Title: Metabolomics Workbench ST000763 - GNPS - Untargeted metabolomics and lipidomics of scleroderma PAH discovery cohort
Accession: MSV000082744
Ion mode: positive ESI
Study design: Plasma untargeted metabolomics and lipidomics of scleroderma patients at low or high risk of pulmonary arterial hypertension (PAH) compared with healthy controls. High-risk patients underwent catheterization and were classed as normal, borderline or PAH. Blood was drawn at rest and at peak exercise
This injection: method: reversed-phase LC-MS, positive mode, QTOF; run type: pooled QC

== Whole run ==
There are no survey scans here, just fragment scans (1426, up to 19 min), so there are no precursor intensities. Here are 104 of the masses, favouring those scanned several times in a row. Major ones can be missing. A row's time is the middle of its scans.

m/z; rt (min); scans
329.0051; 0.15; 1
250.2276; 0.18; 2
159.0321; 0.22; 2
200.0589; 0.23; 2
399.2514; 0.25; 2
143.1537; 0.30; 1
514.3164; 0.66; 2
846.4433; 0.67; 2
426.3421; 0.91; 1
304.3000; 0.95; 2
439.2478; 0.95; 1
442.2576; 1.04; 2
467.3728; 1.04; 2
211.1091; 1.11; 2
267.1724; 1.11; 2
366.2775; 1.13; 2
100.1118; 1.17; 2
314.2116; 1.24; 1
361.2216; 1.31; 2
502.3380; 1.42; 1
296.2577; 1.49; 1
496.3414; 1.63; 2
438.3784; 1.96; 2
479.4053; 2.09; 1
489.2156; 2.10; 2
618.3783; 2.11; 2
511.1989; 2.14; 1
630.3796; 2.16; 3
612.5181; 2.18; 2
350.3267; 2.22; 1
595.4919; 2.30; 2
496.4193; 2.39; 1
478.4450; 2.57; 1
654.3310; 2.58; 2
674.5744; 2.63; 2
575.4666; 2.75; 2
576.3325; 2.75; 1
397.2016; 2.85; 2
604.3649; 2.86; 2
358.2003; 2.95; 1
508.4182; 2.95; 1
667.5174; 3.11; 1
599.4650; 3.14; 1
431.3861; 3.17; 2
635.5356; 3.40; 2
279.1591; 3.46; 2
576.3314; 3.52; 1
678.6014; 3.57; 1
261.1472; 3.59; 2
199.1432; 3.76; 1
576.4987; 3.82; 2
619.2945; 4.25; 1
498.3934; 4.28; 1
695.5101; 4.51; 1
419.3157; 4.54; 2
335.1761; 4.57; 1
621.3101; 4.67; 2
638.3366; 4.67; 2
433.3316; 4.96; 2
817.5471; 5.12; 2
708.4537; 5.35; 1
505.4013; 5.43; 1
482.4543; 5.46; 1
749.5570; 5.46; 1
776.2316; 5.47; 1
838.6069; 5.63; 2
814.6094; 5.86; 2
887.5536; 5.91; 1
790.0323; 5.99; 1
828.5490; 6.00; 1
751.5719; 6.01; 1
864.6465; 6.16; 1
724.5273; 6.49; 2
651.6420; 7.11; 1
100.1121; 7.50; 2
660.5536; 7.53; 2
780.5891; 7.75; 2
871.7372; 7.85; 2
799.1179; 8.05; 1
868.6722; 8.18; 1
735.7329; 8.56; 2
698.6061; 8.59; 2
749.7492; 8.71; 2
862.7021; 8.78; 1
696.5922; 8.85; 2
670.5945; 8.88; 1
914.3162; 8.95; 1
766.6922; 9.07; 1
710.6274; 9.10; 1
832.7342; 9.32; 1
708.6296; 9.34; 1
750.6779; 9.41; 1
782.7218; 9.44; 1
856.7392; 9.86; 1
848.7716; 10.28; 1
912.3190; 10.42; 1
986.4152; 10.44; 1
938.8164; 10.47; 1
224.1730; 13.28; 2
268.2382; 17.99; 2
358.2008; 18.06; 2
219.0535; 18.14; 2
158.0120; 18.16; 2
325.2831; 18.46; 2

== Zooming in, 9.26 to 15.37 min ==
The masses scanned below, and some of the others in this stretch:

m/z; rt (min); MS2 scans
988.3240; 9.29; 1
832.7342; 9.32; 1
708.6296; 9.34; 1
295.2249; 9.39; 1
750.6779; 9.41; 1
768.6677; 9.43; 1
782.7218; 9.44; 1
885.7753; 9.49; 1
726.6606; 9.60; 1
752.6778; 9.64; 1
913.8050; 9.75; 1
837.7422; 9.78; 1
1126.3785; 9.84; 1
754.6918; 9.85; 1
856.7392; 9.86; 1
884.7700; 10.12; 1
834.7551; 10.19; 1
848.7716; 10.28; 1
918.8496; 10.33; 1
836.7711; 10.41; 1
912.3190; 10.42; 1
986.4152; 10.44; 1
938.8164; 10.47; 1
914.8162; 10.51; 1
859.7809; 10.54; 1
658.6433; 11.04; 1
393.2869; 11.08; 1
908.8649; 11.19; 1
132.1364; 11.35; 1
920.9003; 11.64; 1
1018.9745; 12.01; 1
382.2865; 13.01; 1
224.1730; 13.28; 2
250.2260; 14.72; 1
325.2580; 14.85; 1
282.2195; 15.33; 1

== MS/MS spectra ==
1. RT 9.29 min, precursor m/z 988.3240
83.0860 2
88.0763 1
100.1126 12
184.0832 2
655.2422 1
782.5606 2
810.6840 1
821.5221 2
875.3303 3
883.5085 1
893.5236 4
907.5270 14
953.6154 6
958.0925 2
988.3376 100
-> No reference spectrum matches. No formula scored well. Fragments with one fitting formula: 100.1126 C6H14N+, 83.0860 C6H11+.

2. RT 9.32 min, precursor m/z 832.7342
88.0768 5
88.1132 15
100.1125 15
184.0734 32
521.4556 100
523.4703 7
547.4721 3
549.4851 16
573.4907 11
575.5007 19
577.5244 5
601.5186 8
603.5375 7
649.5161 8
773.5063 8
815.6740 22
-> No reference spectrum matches. No formula scored well. Fragments with one fitting formula: 100.1125 C6H14N+, 88.1132 C5H14N+, 88.0768 C4H10NO+.

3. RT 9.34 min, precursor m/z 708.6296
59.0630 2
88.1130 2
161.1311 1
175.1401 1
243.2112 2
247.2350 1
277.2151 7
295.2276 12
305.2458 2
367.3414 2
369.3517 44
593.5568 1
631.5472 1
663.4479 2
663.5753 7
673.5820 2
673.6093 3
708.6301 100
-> [M+NH4]+ of C47H78O3; a weak lead is CCCCCc1oc(CCCCCCCCC(=O)OC2CCC3(C)C(=CCC4C3CCC3(C)C(C(C)CCCC(C)C)CCC43)C2)c(C)c1C or something close to it.
Annotated peaks:
  243.2112 = C18H27+
  277.2151 = C18H29O2+
  295.2276 = C18H31O3+
  369.3517 = C27H45+
  663.5753 = C45H75O3+
  708.6301 = C47H82NO3+ (precursor)
Structure candidates for C47H78O3 [M+NH4]+, most likely first:
  0.06 CCCCCc1oc(CCCCCCCCC(=O)OC2CCC3(C)C(=CCC4C3CCC3(C)C(C(C)CCCC(C)C)CCC43)C2)c(C)c1C
  0.06 CCCCCCc1cc(C)c(CCCCCCCCC(=O)OC2CCC3(C)C(=CCC4C3CCC3(C)C(C(C)CCCC(C)C)CCC43)C2)o1
  0.04 CCCc1oc(CCCCCCCCCCC(=O)OC2CCC3(C)C(=CCC4C3CCC3(C)C(C(C)CCCC(C)C)CCC43)C2)c(C)c1C
  0.84 none of these

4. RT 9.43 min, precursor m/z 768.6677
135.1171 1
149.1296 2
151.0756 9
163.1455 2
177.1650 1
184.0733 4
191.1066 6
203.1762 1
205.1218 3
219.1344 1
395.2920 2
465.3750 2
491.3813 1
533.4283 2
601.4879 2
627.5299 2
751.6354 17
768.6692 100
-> Best ion formula, uncertain: C53H86NO2+. This scan alone may not settle the call.
Annotated peaks:
  135.1171 = C10H15+
  151.0756 = C9H11O2+
  177.1650 = C13H21+
  191.1066 = C12H15O2+
  205.1218 = C13H17O2+
  395.2920 = C27H39O2+
  465.3750 = C32H49O2+
  751.6354 = C53H83O2+
  768.6692 = C53H86NO2+ (precursor)
Structure candidates for C53H82O2 [M+NH4]+, most likely first:
  0.21 plastochromanol 8, CC(C)=CCCC(C)=CCCC(C)=CCCC(C)=CCCC(C)=CCCC(C)=CCCC(C)=CCCC(C)=CCCC1(C)CCc2cc(O)c(C)c(C)c2O1
  0.11 plastoquinol-9, CC(C)=CCCC(C)=CCCC(C)=CCCC(C)=CCCC(C)=CCCC(C)=CCCC(C)=CCCC(C)=CCCC(C)=CCc1cc(O)c(C)c(C)c1O
  0.68 none of these

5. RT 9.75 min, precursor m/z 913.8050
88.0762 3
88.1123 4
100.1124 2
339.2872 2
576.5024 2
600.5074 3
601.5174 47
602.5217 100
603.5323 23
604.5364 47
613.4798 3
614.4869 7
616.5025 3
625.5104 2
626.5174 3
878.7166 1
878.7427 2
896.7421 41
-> Best ion formula, uncertain: C58H106NO6+. What was isolated is the M+1 isotope of that ion.

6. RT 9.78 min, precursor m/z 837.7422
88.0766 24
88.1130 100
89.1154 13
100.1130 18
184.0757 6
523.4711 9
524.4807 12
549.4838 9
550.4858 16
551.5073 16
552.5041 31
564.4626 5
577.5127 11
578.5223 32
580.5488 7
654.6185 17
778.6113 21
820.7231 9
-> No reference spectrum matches. No formula scored well. Fragments with one fitting formula: 100.1130 C6H14N+, 88.1130 C5H14N+, 88.0766 C4H10NO+.

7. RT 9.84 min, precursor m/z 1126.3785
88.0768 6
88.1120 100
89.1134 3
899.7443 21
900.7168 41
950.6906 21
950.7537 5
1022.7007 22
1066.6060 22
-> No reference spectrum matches. No formula scored well. Fragments with one fitting formula: 88.1120 C5H14N+, 88.0768 C4H10NO+.

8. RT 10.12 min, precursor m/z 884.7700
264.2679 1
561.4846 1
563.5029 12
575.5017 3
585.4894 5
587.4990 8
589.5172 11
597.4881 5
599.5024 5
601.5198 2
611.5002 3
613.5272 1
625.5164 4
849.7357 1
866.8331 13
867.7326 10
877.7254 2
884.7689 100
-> The ion is C56H102NO6+. Class: Glycerolipids.
Annotated peaks:
  264.2679 = C18H34N+
  561.4846 = C36H65O4+
  563.5029 = C36H67O4+
  575.5017 = C37H67O4+
  585.4894 = C38H65O4+
  589.5172 = C38H69O4+
  597.4881 = C39H65O4+
  599.5024 = C39H67O4+
  601.5198 = C39H69O4+
  611.5002 = C40H67O4+
  625.5164 = C41H69O4+
  849.7357 = C56H97O5+
  884.7689 = C56H102NO6+ (precursor)

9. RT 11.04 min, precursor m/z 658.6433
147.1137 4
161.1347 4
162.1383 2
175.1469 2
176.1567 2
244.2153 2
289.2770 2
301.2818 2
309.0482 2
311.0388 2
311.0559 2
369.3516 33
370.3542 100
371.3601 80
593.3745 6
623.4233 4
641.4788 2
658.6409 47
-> Best ion formula, uncertain: C44H82NO2+. What was isolated is the M+2 isotope of that ion.

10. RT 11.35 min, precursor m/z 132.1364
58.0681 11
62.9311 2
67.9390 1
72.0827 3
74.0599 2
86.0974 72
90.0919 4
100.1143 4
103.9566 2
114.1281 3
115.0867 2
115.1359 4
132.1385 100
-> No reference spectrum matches. No formula scored well. Fragments with one fitting formula: 86.0974 C5H12N+. Commonly read as 86.0974 (leucine or isoleucine immonium), though other structures fit.

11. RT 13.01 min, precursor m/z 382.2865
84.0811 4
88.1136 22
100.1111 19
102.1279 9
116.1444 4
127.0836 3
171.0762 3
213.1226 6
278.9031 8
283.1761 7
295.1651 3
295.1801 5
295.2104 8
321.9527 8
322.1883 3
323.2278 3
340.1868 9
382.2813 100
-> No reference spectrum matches. No formula scored well. Fragments with one fitting formula: 116.1444 C7H18N+, 102.1279 C6H16N+, 100.1111 C6H14N+, 84.0811 C5H10N+. Commonly read as 84.0811 (lysine or pipecolate immonium), though other structures fit.

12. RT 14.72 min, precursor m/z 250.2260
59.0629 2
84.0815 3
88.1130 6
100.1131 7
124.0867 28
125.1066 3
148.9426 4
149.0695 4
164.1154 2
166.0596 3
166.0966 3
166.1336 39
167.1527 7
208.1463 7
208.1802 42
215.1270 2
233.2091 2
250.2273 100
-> C15H28N3+; most likely C15H27N3 as [M+H]+. No structure assigned.
Annotated peaks:
  84.0815 = C5H10N+
  88.1130 = C5H14N+
  100.1131 = C6H14N+
  124.0867 = C6H10N3+
  125.1066 = C7H13N2+
  166.1336 = C9H16N3+
  208.1802 = C12H22N3+
  250.2273 = C15H28N3+ (precursor)

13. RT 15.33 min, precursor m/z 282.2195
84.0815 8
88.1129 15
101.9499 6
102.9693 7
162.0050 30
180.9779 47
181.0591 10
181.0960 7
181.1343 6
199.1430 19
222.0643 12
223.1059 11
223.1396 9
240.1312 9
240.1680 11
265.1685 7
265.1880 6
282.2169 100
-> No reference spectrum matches. No formula scored well. Fragments with one fitting formula: 88.1129 C5H14N+, 84.0815 C5H10N+. Commonly read as 84.0815 (lysine or pipecolate immonium), though other structures fit.

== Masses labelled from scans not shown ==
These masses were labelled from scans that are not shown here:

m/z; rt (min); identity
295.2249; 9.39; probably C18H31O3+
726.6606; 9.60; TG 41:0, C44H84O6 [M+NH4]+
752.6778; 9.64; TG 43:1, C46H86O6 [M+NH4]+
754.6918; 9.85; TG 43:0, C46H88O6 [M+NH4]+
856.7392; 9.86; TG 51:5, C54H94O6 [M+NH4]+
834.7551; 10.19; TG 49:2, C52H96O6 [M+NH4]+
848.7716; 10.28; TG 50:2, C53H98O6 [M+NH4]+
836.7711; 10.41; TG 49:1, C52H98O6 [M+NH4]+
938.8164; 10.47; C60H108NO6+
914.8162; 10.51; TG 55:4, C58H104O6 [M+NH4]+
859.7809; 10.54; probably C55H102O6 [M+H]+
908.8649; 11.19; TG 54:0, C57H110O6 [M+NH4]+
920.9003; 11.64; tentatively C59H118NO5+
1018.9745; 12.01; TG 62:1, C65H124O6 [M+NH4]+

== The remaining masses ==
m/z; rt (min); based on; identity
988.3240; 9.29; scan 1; unlabelled
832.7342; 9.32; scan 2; unlabelled
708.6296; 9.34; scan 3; tentatively CCCCCc1oc(CCCCCCCCC(=O)OC2CCC3(C)C(=CCC4C3CCC3(C)C(C(C)CCCC(C)C)CCC43)C2)c(C)c1C or an isomer, C47H78O3 [M+NH4]+
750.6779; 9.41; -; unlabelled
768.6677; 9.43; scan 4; tentatively C53H86NO2+
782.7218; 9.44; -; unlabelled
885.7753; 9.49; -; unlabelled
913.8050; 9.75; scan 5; perhaps an isotope peak of C58H106NO6+
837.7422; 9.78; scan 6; unlabelled
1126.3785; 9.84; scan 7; unlabelled
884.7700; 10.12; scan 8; C56H102NO6+
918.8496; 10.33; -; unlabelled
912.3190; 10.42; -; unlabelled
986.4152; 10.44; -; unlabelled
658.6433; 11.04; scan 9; perhaps an isotope peak of C44H82NO2+
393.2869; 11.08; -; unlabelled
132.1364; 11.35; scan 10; unlabelled
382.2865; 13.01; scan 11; unlabelled
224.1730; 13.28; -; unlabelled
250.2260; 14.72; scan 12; probably C15H27N3 [M+H]+
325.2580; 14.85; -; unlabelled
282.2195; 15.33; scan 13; unlabelled